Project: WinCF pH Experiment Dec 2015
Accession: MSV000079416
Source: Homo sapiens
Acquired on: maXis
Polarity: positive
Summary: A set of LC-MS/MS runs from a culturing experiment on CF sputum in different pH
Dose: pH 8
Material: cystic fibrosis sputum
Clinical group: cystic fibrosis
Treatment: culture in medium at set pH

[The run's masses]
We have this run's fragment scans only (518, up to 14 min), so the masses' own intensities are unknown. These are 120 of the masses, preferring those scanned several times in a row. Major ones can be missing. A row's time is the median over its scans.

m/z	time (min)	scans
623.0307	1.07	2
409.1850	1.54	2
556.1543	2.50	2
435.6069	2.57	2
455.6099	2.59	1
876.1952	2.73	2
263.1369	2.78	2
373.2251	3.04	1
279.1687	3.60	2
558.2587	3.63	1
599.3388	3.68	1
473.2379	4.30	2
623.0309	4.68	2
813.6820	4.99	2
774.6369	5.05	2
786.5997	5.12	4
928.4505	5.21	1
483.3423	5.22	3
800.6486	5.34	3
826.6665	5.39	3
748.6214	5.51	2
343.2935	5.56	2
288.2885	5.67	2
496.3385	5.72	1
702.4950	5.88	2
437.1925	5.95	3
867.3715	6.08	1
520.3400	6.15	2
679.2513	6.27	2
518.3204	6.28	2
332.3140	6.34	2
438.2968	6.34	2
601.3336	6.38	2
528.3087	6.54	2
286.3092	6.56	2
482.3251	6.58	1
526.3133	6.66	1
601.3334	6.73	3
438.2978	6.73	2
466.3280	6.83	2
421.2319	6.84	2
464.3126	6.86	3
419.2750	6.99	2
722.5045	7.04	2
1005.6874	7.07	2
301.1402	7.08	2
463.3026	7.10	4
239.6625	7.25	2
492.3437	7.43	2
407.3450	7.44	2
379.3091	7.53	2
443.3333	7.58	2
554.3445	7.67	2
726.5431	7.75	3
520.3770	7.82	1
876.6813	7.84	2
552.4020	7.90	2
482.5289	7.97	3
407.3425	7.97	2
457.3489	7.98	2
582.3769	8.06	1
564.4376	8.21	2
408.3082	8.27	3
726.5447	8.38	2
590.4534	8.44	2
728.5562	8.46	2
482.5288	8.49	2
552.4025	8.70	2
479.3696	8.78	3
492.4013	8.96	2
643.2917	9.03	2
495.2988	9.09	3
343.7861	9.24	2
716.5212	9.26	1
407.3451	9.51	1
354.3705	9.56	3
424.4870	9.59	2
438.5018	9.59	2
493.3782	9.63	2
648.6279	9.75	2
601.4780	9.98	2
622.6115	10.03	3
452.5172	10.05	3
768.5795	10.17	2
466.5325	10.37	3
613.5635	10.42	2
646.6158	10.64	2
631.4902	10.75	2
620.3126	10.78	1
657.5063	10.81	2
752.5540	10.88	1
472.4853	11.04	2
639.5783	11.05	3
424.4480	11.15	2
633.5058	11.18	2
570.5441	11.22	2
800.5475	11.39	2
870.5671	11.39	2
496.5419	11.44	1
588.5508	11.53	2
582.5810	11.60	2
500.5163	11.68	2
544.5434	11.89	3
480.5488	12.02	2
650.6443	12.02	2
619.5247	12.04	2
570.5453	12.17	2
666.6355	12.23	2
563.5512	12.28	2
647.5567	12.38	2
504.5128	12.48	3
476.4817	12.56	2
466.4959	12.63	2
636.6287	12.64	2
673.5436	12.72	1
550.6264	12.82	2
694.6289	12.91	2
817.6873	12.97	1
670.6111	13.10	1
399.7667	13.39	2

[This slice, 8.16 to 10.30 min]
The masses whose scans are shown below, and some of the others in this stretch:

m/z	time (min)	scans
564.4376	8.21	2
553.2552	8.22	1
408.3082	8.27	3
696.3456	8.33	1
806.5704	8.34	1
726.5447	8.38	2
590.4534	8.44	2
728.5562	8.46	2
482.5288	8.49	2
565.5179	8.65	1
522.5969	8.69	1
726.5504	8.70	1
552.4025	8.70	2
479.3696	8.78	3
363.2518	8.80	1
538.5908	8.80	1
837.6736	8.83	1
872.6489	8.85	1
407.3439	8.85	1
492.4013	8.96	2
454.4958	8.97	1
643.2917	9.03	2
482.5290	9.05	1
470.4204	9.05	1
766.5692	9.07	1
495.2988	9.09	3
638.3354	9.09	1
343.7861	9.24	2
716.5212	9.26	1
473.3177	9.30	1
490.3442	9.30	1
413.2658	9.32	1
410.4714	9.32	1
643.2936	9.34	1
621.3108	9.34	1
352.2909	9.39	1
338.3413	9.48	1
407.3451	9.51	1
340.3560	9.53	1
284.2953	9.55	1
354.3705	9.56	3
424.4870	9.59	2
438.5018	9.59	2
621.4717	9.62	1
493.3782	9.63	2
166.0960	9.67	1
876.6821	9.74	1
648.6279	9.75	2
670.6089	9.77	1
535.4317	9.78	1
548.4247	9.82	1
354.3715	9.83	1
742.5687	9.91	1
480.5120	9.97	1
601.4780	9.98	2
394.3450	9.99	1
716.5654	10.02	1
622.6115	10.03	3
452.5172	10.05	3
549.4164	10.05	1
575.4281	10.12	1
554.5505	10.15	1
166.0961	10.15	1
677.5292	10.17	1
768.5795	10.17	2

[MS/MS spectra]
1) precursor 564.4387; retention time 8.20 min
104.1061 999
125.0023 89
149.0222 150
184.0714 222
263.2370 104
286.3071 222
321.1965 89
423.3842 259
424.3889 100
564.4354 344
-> Ion formula probably C30H63NO6P+. A better scan would help confirm this. (p = 0.80)

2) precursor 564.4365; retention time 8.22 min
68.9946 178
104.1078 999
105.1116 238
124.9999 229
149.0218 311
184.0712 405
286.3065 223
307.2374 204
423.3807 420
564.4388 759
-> Assigned product ions: 423.3807 C27H51O3+, 307.2374 C16H36O3P+, 149.0218 C8H5O3+, 124.9999 C2H6O4P+. Ion formula probably C30H63NO6P+.

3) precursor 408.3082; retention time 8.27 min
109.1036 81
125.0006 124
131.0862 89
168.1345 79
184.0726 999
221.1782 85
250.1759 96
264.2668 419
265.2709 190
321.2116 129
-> Low-mass fragments fit 131.0862 C10H11+.

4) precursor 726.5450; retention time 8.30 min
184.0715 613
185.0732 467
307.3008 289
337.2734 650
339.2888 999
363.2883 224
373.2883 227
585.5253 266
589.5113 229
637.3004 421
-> Neutral losses: C2H8NO4P to 585.5253.

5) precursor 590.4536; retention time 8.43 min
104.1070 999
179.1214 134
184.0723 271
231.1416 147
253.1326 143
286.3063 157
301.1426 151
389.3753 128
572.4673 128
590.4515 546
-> Low-mass fragments fit 104.1070 C5H14NO+. Commonly read as 104.1070 (choline), though other structures fit.

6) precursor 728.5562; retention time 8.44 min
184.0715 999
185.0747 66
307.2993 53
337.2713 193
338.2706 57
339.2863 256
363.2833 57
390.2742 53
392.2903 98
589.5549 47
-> Assigned product ions: 392.2903 C20H43NO4P+, 339.2863 C21H39O3+, 337.2713 C21H37O3+, 307.2993 C21H39O+. Composition C41H79NO7P+; not identified further. (p = 1.00) Likely class: Glycerophospholipids.

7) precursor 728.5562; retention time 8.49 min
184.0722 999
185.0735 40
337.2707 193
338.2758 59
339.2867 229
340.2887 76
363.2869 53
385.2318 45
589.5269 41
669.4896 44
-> Fragment formulas: 363.2869 C23H39O3+, 339.2867 C21H39O3+, 337.2707 C21H37O3+. Composition C41H79NO7P+; not identified further. (p = 1.00) Likely class: Glycerophospholipids.

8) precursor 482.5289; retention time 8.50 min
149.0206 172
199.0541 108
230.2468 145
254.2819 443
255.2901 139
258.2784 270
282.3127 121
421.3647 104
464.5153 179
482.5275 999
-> Ranked ion formulas (unconfirmed): C32H68NO+, score 0.61. The first would be C32H67NO as [M+H]+. If C32H68NO+: assigned product ions: 464.5153 C32H66N+, 258.2784 C16H36NO+, 254.2819 C17H36N+.

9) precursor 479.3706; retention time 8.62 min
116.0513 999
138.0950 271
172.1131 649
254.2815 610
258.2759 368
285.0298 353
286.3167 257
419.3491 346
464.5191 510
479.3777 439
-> Neutral losses: C2H4O2 to 419.3491.

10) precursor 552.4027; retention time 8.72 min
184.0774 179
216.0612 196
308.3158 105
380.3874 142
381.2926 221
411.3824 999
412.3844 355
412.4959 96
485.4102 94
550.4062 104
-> Ion formula probably C28H59NO7P+. A better scan would help confirm this. (p = 0.79)

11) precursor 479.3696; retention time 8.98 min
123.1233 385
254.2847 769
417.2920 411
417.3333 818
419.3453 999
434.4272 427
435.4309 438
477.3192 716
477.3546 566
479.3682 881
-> Ion formula probably C29H51O5+. The call may need more than this one scan. Much of the strong signal is not assigned to this ion.

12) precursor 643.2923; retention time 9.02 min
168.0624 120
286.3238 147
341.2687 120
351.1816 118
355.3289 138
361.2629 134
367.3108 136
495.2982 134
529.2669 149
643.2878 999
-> Ion formula probably C33H50NaO7P2+. This ion alone may not settle the call.

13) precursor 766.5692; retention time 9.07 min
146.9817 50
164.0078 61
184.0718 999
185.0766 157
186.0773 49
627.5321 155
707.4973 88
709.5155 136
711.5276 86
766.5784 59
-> Fragment formulas: 711.5276 C41H76O7P+, 709.5155 C41H74O7P+, 707.4973 C41H72O7P+, 627.5321 C41H71O4+. Composition C44H81NO7P+; not identified further. (p = 0.98) Likely class: Glycerophospholipids.

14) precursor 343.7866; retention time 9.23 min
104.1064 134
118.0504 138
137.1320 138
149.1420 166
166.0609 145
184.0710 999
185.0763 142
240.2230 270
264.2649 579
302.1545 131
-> Low-mass fragments fit 137.1320 C10H17+, 104.1064 C5H14NO+.

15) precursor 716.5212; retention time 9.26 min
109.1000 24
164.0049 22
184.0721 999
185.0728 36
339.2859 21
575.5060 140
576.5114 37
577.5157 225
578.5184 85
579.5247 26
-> Composition C39H75NO8P+; not identified further. (p = 0.99) Likely class: Glycerophospholipids.

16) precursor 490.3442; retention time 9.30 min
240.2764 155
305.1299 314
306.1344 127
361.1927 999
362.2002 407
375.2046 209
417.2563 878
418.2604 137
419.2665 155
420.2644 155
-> Not annotated.

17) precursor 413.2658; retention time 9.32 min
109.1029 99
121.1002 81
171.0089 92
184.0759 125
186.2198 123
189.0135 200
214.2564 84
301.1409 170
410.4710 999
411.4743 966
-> Ion formula probably C24H38NaO4+. A better scan would help confirm this. Much of the strong signal is not assigned to this ion.

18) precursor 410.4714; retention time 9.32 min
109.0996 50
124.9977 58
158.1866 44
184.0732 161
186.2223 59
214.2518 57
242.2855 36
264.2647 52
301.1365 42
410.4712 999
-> No confident match or formula.

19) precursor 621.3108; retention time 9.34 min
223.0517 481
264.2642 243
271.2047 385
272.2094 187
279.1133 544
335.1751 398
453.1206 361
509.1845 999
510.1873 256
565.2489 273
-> Neutral losses: C4H8 to 565.2489. Ion formula probably C33H51O7P2+. A better scan would help confirm this. (p = 0.53).
Structure candidates for C33H50O7P2 [M+H]+, most likely first: CC(C)(C)c1ccc(OP2OCC3(CO2)COP(=O)(Oc2ccc(C(C)(C)C)cc2C(C)(C)C)OC3)c(C(C)(C)C)c1, p=0.20; none of these, p=0.80

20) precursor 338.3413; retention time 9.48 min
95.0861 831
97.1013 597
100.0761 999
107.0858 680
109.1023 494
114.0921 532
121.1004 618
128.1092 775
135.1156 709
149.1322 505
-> Assigned ions: 135.1156 C10H15+, 121.1004 C9H13+, 107.0858 C8H11+, 100.0761 C5H10NO+, 97.1013 C7H13+, 95.0861 C7H11+. Likely the lipid FA 22:1 amide (C22H43NO, [M+H]+). (p = 0.89)

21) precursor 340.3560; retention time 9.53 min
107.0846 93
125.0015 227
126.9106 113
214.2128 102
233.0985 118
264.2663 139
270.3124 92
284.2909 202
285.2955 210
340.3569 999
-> Low-mass fragments fit 107.0846 C8H11+.

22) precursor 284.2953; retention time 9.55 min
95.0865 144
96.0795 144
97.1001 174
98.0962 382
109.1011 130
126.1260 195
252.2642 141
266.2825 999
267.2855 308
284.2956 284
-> Ion C18H38NO+, likely [M+H]+ of C18H37NO; structure open. A better scan would help confirm this. (p = 0.70)

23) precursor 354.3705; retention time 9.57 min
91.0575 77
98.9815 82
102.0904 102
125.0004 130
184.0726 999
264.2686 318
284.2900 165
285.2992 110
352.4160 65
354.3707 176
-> Not annotated.

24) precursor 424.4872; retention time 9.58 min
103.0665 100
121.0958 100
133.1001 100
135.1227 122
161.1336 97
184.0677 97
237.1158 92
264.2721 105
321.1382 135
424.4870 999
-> Ion formula probably C29H62N+. A better scan would help confirm this.

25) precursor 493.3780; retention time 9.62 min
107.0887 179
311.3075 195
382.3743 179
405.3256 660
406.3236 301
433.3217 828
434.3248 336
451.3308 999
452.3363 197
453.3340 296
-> Neutral losses: C3H6 to 451.3308.

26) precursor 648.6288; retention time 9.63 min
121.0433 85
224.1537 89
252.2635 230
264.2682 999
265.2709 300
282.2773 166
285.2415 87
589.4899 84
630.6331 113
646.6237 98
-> Assigned ions: 285.2415 C17H33O3+, 282.2773 C18H36NO+, 264.2682 C18H34N+. [M+H]+ of Cer 18:1;O2/24:1, C42H81NO3 (rule-based lipid annotation).

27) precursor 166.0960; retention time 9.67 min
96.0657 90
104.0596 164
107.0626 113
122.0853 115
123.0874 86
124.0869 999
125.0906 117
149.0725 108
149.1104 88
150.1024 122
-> Neutral losses: C2H2O to 124.0869. Ion formula probably C8H12N3O+. (p = 0.64).
Structure candidates for C8H11N3O [M+H]+, most likely first: CC(=O)Nc1nc(N)ccc1C (in silico), p=0.07; CC(=O)Nc1ccc(C)c(N)n1 (in silico), p=0.03; CC(=O)Nc1cc(C)cc(N)n1 (in silico), p=0.03; none of these, p=0.87

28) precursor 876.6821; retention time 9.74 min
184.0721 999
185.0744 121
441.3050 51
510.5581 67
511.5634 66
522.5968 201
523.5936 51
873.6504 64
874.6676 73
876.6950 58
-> Assigned product ions: 522.5968 C36H76N+, 510.5581 C34H72NO+. ether phosphatidylcholine; PC O-44:6; C52H94NO7P; [M+H]+.

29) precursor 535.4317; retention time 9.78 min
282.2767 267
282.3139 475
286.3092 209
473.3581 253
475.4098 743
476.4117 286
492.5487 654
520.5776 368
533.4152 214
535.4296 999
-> Neutral losses: C2H4O2 to 475.4098.

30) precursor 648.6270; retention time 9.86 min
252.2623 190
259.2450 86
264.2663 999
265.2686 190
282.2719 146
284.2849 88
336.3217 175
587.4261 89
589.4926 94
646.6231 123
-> Ion C42H82NO3+, likely [M+H]+ of C42H81NO3; structure open. (p = 0.82) Likely class: Sphingolipids.

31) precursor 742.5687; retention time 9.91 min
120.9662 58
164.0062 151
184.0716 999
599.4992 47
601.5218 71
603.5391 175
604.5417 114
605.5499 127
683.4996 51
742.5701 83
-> Ion C42H81NO7P+, likely [M+H]+ of C42H80NO7P; structure open. (p = 0.87) Likely class: Glycerophospholipids.

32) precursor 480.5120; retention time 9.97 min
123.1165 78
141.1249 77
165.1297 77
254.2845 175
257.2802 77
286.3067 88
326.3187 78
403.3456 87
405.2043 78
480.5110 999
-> Ion formula probably C32H66NO+. A better scan would help confirm this.

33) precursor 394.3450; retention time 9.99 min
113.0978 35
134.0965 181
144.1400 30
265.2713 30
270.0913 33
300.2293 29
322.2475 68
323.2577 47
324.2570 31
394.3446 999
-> Tentatively DODPA, CC(C)(C)CC(C)(C)c1ccc(Nc2ccc(C(C)(C)CC(C)(C)C)cc2)cc1 or a related isomer (C28H43N, [M+H]+).

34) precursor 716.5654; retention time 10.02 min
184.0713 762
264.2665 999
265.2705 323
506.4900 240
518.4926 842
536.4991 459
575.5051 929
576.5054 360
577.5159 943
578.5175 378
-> Ranked ion formulas (unconfirmed): C40H78NO9+, score 0.30. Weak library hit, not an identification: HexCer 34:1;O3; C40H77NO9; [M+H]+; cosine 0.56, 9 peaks.

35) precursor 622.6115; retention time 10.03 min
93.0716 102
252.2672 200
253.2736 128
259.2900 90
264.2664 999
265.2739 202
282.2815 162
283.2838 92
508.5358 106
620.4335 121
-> Assigned product ions: 264.2664 C18H34N+, 252.2672 C17H34N+. Likely the lipid Cer 40:1;O2 (C40H79NO3, [M+H]+). (p = 0.75)

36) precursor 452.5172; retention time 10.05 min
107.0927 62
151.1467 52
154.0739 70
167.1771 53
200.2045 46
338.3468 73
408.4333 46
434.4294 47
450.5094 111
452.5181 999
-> Ion formula probably C31H66N+.

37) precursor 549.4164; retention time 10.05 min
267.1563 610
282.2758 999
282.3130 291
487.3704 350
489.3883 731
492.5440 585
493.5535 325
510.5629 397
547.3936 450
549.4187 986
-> No annotation.

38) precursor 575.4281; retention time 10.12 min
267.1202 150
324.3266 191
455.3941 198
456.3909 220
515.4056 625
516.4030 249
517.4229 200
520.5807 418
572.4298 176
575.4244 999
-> Neutral losses: C2H4O2 to 515.4056.

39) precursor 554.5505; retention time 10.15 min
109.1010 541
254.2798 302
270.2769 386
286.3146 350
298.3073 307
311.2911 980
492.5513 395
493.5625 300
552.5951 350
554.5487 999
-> Low-mass fragments fit 109.1010 C8H13+. Ranked ion formulas (unconfirmed): C35H72NO3+, score 0.29.

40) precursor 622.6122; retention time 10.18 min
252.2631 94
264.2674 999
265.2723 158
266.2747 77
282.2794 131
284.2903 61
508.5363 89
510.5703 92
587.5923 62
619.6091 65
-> Fragments: 282.2794 C18H36NO+, 264.2674 C18H34N+. Level 3: Cer 18:1;O2/22:0 | C40H79NO3 | [M+H]+. Double-bond positions are not determined.

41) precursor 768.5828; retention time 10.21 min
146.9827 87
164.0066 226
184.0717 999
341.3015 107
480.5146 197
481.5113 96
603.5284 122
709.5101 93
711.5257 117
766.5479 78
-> Assigned product ions: 711.5257 C41H76O7P+, 709.5101 C41H74O7P+, 480.5146 C32H66NO+, 341.3015 C21H41O3+. Likely the lipid PC O-36:4 (C44H82NO7P, [M+H]+). (p = 0.75)

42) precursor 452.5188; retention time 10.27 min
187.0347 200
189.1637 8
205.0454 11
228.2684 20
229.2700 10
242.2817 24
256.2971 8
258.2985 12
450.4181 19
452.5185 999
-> Ion formula probably C31H66N+. A better scan would help confirm this.

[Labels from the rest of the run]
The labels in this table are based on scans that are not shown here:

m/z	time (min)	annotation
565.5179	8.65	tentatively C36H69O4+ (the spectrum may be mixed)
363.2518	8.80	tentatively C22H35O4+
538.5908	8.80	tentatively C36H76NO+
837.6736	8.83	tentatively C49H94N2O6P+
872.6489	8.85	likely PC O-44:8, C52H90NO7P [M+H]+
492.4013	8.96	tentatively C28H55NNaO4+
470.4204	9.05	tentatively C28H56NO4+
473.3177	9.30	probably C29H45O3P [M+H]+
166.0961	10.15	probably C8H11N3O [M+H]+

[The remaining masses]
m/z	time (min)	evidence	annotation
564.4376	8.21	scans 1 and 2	tentatively C30H63NO6P+
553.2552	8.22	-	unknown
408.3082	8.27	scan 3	unknown
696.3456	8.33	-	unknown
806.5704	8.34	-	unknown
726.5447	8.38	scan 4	unknown
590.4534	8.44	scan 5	unknown
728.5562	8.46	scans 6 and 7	C41H79NO7P+
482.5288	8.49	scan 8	unknown
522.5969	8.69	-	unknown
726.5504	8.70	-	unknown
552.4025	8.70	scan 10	tentatively C28H59NO7P+
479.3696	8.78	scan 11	tentatively C29H51O5+ (the spectrum may be mixed)
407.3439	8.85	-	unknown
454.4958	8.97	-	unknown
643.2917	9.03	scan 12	tentatively C33H50NaO7P2+
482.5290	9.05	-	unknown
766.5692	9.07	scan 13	C44H81NO7P+
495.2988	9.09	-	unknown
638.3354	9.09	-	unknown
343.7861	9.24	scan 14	unknown
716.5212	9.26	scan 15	C39H75NO8P+
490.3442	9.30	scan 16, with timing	probably [M+NH4]+ of the molecule that gives 473.3177 (C29H45O3P)
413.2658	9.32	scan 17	tentatively C24H38NaO4+ (the spectrum may be mixed)
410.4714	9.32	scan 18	unknown
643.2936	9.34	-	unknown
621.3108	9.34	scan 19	tentatively C33H51O7P2+
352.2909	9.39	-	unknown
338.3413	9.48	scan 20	likely FA 22:1 amide, C22H43NO [M+H]+, usually a lab contaminant
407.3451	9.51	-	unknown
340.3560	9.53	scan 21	unknown
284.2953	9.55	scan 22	probably C18H37NO [M+H]+
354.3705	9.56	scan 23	unknown
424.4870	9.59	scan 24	tentatively C29H62N+
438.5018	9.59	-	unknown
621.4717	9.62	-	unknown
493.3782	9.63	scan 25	unknown
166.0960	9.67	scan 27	tentatively C8H12N3O+
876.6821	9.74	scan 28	PC O-44:6, C52H94NO7P [M+H]+
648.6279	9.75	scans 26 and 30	Cer 18:1;O2/24:1, C42H81NO3 [M+H]+
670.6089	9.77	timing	probably [M+Na]+ of the molecule that gives 648.6279 (Cer 18:1;O2/24:1)
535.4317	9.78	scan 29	unknown
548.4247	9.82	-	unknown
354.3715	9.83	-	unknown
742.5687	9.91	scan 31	probably C42H80NO7P [M+H]+
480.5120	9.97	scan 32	tentatively C32H66NO+
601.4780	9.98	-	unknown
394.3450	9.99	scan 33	tentatively DODPA or an isomer, C28H43N [M+H]+, usually a lab contaminant
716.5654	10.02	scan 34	unknown
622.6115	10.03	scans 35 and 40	likely Cer 40:1;O2, C40H79NO3 [M+H]+
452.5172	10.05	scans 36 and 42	tentatively C31H66N+
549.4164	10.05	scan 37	unknown
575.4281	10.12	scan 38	unknown
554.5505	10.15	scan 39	unknown
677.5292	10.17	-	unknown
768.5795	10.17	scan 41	likely PC O-36:4, C44H82NO7P [M+H]+

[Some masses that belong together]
- At 9.30 min, 2 masses probably come from one molecule, C29H45O3P: 473.3177 [M+H]+ and 490.3442 [M+NH4]+.
- At 9.75 min, 2 masses probably come from one molecule, Cer 18:1;O2/24:1 (C42H81NO3): 648.6279 [M+H]+ and 670.6089 [M+Na]+.